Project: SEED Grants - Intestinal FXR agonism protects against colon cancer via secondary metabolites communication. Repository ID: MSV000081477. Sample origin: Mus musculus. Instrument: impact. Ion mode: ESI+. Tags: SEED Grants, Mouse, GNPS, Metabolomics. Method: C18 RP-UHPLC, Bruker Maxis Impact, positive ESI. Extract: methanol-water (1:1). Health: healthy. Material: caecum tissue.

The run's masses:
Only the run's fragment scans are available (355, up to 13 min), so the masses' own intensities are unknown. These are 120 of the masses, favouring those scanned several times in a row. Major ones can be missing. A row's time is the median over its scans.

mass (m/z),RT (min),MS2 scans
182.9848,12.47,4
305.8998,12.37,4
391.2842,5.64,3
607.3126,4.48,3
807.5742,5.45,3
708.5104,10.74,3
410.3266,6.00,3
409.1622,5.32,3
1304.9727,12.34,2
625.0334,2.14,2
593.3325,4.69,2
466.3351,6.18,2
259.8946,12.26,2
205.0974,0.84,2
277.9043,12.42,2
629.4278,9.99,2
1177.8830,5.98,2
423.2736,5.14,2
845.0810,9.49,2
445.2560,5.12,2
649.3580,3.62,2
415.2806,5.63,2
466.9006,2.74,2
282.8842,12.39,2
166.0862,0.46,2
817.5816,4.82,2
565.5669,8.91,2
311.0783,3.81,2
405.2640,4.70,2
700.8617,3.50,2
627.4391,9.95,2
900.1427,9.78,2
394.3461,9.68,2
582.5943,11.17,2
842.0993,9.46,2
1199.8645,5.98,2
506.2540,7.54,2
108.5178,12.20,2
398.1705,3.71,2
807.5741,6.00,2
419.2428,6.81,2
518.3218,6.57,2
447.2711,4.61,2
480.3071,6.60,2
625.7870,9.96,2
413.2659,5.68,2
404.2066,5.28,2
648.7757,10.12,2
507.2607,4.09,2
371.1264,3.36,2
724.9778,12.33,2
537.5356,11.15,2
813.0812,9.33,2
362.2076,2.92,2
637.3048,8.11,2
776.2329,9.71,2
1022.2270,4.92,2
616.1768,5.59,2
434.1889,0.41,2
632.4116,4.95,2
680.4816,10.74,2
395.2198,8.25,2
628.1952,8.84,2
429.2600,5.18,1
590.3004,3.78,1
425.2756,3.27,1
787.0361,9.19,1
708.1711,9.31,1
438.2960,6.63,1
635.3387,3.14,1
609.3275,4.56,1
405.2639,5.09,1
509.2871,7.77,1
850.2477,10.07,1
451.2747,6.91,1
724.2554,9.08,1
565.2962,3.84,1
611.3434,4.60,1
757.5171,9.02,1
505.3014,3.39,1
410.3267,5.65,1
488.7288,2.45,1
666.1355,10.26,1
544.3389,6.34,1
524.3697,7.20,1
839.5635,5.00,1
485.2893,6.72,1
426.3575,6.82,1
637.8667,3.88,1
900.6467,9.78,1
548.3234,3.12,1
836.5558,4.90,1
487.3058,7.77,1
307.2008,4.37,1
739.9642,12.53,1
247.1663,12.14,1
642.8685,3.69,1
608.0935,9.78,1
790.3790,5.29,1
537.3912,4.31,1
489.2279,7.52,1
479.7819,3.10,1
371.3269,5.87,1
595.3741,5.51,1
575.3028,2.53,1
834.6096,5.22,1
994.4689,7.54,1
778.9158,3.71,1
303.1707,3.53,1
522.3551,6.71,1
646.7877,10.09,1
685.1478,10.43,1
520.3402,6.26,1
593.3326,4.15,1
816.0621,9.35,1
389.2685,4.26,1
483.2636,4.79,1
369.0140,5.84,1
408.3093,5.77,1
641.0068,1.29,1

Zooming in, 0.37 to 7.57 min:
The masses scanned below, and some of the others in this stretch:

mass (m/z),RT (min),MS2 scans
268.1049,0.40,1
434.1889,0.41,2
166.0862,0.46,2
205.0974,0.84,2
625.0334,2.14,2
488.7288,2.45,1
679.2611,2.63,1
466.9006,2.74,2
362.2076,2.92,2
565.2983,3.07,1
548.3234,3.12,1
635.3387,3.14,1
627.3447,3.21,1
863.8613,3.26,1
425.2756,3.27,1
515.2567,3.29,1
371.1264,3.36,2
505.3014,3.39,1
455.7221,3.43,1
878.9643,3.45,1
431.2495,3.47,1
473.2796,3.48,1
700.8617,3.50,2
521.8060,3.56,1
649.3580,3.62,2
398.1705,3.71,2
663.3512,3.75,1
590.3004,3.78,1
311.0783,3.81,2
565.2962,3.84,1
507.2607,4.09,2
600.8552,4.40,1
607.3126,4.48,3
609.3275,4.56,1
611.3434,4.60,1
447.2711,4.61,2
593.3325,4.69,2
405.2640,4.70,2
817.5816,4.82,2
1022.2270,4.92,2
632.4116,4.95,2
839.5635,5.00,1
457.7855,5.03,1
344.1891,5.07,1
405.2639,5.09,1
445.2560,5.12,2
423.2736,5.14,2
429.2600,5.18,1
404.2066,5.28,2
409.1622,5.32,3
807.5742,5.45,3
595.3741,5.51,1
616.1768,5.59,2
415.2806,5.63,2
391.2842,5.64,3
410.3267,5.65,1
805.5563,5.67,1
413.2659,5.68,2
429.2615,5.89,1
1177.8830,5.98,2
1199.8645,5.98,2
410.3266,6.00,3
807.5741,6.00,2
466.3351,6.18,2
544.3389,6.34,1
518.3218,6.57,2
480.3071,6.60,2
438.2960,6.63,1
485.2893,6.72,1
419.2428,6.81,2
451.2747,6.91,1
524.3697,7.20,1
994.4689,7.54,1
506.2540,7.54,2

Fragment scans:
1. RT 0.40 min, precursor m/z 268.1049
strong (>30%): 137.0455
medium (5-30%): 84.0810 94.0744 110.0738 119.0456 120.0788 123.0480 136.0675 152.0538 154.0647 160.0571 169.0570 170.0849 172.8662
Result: Likely formula C10H13N5O4 ([M+H]+, ion C10H14N5O4+). This scan alone may not settle the call. (p = 0.72).
Peak assignments:
m/z 84.0810 C5H10N+ (loss of C5H4N4O4)
m/z 119.0456 C3H7N2O3+ (loss of C7H7N3O)
m/z 137.0455 C5H5N4O+ (loss of C5H9NO3)

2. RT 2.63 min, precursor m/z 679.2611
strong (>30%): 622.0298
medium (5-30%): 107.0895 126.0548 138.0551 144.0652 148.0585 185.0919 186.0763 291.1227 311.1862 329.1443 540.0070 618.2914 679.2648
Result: Fragments with one fitting formula: 144.0652 C6H10NO3+, 138.0551 C7H8NO2+, 126.0548 C6H8NO2+.

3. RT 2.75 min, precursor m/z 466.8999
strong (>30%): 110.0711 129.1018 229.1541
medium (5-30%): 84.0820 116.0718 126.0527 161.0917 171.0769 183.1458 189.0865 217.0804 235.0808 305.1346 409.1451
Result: Fragments with one fitting formula: 171.0769 C7H11N2O3+, 161.0917 C6H13N2O3+, 129.1018 C6H13N2O+, 110.0711 C5H8N3+. Commonly read as 110.0711 (histidine immonium), though other structures fit.

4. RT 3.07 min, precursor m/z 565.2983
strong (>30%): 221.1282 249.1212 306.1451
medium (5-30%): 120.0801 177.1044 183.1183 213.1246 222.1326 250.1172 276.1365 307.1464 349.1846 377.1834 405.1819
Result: Likely formula C26H40N6O8 ([M+H]+, ion C26H41N6O8+). This scan alone may not settle the call. (p = 0.90).
Peak assignments:
m/z 120.0801 C8H10N+
m/z 221.1282 C12H17N2O2+
m/z 250.1172 C10H14N6O2+•
m/z 276.1365 C17H16N4+•
m/z 306.1451 C15H20N3O4+
m/z 349.1846 C16H29O8+
m/z 377.1834 C20H27NO6+•
m/z 405.1819 C24H25N2O4+

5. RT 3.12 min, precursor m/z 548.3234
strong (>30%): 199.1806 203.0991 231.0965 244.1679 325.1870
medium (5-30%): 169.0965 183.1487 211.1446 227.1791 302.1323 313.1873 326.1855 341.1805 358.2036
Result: Best ion formula, uncertain: C27H50NO8S+. The call may need more than this one scan.

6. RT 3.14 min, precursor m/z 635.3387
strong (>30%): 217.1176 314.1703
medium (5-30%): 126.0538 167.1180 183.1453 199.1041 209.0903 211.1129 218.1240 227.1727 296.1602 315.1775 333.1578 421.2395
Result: Best ion formula, uncertain: C30H47N6O9+. This scan alone may not settle the call. (p = 0.73).
Peak assignments:
m/z 126.0538 C4H6N4O+•
m/z 167.1180 C9H15N2O+
m/z 199.1041 C4H15N4O5+
m/z 209.0903 C8H11N5O2+•
m/z 217.1176 C9H17N2O4+
m/z 218.1240 C7H16N5O3+
m/z 296.1602 C14H22N3O4+
m/z 314.1703 C14H24N3O5+
m/z 315.1775 C12H23N6O4+
m/z 421.2395 C16H33N6O7+

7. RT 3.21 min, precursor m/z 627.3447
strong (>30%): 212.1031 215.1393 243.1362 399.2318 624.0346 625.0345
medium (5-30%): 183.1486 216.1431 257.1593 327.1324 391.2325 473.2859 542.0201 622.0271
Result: Unassigned.

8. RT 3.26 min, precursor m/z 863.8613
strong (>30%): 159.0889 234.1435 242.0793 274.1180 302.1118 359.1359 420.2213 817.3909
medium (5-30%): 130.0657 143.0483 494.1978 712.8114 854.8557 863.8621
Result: Not annotated.

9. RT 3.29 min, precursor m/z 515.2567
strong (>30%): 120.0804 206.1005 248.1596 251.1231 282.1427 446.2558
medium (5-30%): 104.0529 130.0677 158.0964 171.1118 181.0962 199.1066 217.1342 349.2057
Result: Fragments with one fitting formula: 158.0964 C11H12N+, 120.0804 C8H10N+. Commonly read as 120.0804 (phenylalanine immonium), though other structures fit.

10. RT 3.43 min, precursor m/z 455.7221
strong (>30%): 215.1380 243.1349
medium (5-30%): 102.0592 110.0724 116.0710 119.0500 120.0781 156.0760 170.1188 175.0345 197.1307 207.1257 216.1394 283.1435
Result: Fragments with one fitting formula: 116.0710 C5H10NO2+.

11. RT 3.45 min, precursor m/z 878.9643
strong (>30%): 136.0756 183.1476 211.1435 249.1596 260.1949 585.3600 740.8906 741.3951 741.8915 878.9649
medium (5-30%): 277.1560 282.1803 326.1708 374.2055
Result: Fragments with one fitting formula: 136.0756 C8H10NO+. Commonly read as 136.0756 (tyrosine immonium), though other structures fit.

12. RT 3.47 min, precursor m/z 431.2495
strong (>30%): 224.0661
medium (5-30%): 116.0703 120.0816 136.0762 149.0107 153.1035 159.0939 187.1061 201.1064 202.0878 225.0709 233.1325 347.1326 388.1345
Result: Fragments with one fitting formula: 136.0762 C8H10NO+, 116.0703 C5H10NO2+. Commonly read as 136.0762 (tyrosine immonium), though other structures fit.

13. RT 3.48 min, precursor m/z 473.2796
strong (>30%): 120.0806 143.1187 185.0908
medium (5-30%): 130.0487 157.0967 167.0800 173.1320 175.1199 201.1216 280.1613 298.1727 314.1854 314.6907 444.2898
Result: Best ion formula, uncertain: C22H41N4O5S+. The call may need more than this one scan. (p = 0.50).
Peak assignments:
m/z 120.0806 C8H10N+
m/z 143.1187 C7H15N2O+
m/z 157.0967 C7H13N2O2+
m/z 173.1320 C13H17+
m/z 280.1613 C15H24N2OS+•

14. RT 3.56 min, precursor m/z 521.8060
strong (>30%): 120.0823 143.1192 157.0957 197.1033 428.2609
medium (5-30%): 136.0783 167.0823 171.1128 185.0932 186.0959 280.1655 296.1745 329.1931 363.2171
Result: Fragments with one fitting formula: 171.1128 C8H15N2O2+.

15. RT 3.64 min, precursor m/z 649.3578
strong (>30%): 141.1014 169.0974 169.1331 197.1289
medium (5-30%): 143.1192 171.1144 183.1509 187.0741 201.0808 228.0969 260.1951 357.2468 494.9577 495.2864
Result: Fragments with one fitting formula: 169.1331 C9H17N2O+, 169.0974 C8H13N2O2+.

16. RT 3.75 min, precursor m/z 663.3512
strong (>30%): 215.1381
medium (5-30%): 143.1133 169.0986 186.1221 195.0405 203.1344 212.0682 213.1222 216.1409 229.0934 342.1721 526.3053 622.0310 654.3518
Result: Unassigned.

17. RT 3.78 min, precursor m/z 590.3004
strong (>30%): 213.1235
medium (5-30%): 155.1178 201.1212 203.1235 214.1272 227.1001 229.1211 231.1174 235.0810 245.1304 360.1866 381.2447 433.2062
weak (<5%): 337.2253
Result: Likely formula C29H43N5O6S ([M+H]+, ion C29H44N5O6S+). This scan alone may not settle the call. (p = 0.92).
Peak assignments:
m/z 155.1178 C8H15N2O+
m/z 213.1235 C10H17N2O3+
m/z 231.1174 C18H15+
Chance of each structure for C29H43N5O6S [M+H]+:
CSCCC(NC(=O)C(N)C(C)C)C(=O)NC(Cc1ccccc1)C(=O)N1CCCC1C(=O)N1CCCC1C(=O)O (in silico): 18%
something else: 82%

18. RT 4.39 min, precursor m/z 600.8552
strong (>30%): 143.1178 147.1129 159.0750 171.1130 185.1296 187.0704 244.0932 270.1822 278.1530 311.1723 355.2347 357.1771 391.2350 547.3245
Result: Fragments with one fitting formula: 171.1130 C8H15N2O2+, 147.1129 C6H15N2O2+, 143.1178 C7H15N2O+.

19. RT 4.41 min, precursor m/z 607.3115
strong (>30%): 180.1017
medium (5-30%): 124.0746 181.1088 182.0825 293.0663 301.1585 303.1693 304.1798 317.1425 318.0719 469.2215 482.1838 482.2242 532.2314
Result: Best ion formula, uncertain: C33H43N4O7+. (p = 0.53). Likely class: Tetrapyrroles and derivatives.
Peak assignments:
m/z 180.1017 C10H14NO2+
m/z 181.1088 C8H13N4O+
m/z 301.1585 C22H21O+
m/z 303.1693 C17H23N2O3+
m/z 304.1798 C20H22N3+
m/z 318.0719 C14H12N3O6+
m/z 469.2215 C27H33O7+ (loss of C6H10N4)

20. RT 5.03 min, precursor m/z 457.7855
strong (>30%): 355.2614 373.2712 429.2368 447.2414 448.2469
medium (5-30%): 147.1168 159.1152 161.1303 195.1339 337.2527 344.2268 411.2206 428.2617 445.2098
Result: Fragments with one fitting formula: 147.1168 C11H15+.

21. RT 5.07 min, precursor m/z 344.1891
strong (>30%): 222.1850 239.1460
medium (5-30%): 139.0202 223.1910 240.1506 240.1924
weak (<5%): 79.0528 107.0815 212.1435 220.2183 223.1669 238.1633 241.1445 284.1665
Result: Ranked ion formulas (unconfirmed): C17H30NO4S+, score 0.26.

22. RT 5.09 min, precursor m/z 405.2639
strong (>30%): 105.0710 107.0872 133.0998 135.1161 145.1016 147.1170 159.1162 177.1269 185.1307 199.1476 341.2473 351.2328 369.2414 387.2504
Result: Likely formula C24H36O5 ([M+H]+, ion C24H37O5+). (p = 0.85).
Peak assignments:
m/z 135.1161 C10H15+
m/z 145.1016 C11H13+
m/z 147.1170 C11H15+
m/z 159.1162 C12H15+
m/z 177.1269 C12H17O+
m/z 199.1476 C15H19+
m/z 341.2473 C23H33O2+ (loss of CH2O2 + H2O)
m/z 351.2328 C24H31O2+ (loss of 3 H2O)
m/z 369.2414 C24H33O3+ (loss of 2 H2O)
Chance of each structure for C24H36O5 [M+H]+:
6,7-diketolithocholic acid, CC(CCC(=O)O)C1CCC2C3C(=O)C(=O)C4CC(O)CCC4(C)C3CCC12C: 5%
CC(CCC(=O)O)C1CCC2C3CCC4CC(O)C(=O)C(=O)C4(C)C3CCC12C: 4%
2beta,3beta-Dihydroxy-6-oxo-5alpha-chol-7-en-24-oic acid, CC(CCC(=O)O)C1CCC2C3=CC(=O)C4CC(O)C(O)CC4(C)C3CCC21C: 4%
something else: 87%

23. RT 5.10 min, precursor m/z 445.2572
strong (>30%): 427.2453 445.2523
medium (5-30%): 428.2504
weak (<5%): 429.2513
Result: Best ion formula, uncertain: C24H38NaO6+. Another ion of the same compound would help confirm this. (p = 0.58).
Peak assignments:
m/z 427.2453 C24H36NaO5+ (loss of H2O)
m/z 445.2523 precursor

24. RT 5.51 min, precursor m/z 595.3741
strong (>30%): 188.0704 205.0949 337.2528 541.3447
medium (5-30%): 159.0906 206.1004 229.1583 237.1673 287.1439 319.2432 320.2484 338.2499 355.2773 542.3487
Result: Tentatively Trp-CA, CC(CCC(=O)NC(Cc1c[nH]c2ccccc12)C(=O)O)C1CCC2C3C(O)CC4CC(O)CCC4(C)C3CC(O)C12C (C35H50N2O6, [M+H]+). (p = 0.67).
Peak assignments:
m/z 159.0906 C10H11N2+
m/z 188.0704 C11H10NO2+
m/z 229.1583 C16H21O+
m/z 287.1439 C21H19O+
m/z 337.2528 C24H33O+
Chance of each structure for C35H50N2O6 [M+H]+:
Trp-CA, CC(CCC(=O)NC(Cc1c[nH]c2ccccc12)C(=O)O)C1CCC2C3C(O)CC4CC(O)CCC4(C)C3CC(O)C12C: 67%
something else: 33%

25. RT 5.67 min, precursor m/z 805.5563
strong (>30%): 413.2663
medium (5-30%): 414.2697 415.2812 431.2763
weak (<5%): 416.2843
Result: Best ion formula, uncertain: C44H74N6NaO6+. Another ion of the same compound would help confirm this. (p = 0.52)

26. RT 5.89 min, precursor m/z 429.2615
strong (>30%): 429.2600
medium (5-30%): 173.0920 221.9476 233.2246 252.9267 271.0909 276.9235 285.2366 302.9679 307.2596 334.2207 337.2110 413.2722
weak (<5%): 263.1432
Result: Composition C24H38NaO5+; not identified further. Another ion of the same compound would help confirm this.

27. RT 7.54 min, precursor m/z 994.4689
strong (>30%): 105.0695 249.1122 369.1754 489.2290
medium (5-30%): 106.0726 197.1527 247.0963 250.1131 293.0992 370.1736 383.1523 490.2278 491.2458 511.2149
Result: Best ion formula, uncertain: C60H68NO12+. Another ion of the same compound would help confirm this. (p = 0.66).
Peak assignments:
m/z 105.0695 C8H9+
m/z 197.1527 C12H21O2+
m/z 247.0963 C14H15O4+
m/z 249.1122 C14H17O4+
m/z 369.1754 C15H29O10+
m/z 383.1523 C25H21NO3+•
m/z 489.2290 C33H31NO3+•
m/z 490.2278 C22H36NO11+
m/z 491.2458 C33H33NO3+•
m/z 511.2149 C35H29NO3+•

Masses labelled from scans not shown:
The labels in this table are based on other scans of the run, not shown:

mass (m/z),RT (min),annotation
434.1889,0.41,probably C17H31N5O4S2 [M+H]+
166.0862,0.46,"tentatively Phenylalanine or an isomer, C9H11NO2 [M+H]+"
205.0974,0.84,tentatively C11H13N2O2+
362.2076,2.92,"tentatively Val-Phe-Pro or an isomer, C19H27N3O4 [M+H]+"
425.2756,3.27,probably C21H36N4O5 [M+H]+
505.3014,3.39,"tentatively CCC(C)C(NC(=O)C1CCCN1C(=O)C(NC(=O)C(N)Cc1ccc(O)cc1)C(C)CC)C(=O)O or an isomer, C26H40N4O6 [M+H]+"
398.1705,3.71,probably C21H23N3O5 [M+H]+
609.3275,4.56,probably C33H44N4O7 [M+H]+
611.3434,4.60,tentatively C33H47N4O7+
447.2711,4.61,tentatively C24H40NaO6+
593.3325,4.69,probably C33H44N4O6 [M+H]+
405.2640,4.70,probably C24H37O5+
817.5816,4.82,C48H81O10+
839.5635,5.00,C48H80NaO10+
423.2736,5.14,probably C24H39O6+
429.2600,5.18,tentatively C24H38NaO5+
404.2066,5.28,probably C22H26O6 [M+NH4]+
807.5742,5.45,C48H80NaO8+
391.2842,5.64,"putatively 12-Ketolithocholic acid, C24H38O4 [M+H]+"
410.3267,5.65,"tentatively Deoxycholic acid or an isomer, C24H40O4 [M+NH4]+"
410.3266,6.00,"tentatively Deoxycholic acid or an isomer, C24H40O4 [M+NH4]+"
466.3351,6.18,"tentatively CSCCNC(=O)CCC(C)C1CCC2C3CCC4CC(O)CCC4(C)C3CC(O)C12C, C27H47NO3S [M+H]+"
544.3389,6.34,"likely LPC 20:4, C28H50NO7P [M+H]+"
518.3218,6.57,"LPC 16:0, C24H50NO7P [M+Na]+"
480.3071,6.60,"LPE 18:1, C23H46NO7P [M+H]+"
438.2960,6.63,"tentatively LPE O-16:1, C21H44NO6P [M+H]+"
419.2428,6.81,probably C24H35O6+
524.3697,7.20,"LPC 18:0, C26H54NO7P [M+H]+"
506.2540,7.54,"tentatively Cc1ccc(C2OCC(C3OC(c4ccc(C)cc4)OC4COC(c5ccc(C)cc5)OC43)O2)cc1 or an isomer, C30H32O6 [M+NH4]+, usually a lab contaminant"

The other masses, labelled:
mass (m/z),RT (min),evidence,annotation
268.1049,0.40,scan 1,probably C10H13N5O4 [M+H]+
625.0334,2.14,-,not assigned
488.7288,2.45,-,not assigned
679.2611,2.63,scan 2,not assigned
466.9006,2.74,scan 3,not assigned
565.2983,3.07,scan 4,probably C26H40N6O8 [M+H]+
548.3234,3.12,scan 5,tentatively C27H50NO8S+
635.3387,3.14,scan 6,tentatively C30H47N6O9+
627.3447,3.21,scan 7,not assigned
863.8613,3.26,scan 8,not assigned
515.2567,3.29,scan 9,not assigned
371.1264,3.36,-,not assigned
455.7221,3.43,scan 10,not assigned
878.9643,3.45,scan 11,not assigned
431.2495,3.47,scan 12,not assigned
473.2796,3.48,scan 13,tentatively C22H41N4O5S+
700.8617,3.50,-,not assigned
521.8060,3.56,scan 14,not assigned
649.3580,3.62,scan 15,not assigned
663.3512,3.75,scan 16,not assigned
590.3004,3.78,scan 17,probably C29H43N5O6S [M+H]+
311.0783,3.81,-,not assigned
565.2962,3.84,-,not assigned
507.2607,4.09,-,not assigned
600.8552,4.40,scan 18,not assigned
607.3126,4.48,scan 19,tentatively C33H43N4O7+
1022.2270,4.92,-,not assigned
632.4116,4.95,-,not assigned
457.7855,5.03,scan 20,not assigned
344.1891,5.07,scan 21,not assigned
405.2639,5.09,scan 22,probably C24H36O5 [M+H]+
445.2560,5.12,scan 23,tentatively C24H38NaO6+
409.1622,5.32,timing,probably [M+Na]+ of the molecule that gives 404.2066 (C22H26O6)
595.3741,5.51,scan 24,"tentatively Trp-CA, C35H50N2O6 [M+H]+"
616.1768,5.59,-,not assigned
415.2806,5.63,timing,probably [M+Na]+ of the molecule that gives 410.3267 (tentatively Deoxycholic acid or an isomer)
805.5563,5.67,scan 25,tentatively C44H74N6NaO6+
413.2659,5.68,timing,probably [M+Na]+ of the molecule that gives 391.2842 (putatively 12-Ketolithocholic acid)
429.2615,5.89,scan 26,probably C24H38NaO5+
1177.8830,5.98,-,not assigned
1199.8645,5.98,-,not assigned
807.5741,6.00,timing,probably [2M+Na]+ of the molecule that gives 410.3266 (tentatively Deoxycholic acid or an isomer)
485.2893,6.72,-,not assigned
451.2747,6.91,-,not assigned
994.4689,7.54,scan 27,tentatively C60H68NO12+

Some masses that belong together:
- At 5.28 min, 2 masses probably come from one molecule, C22H26O6: 404.2066 [M+NH4]+ and 409.1622 [M+Na]+.
- At 5.64 min, 2 masses probably come from one molecule, putatively 12-Ketolithocholic acid (C24H38O4): 391.2842 [M+H]+ and 413.2659 [M+Na]+.
- At 5.65 min, 2 masses probably come from one molecule, tentatively Deoxycholic acid or an isomer (C24H40O4): 410.3267 [M+NH4]+ and 415.2806 [M+Na]+.
- At 6.00 min, 2 masses probably come from one molecule, tentatively Deoxycholic acid or an isomer (C24H40O4): 410.3266 [M+NH4]+ and 807.5741 [2M+Na]+.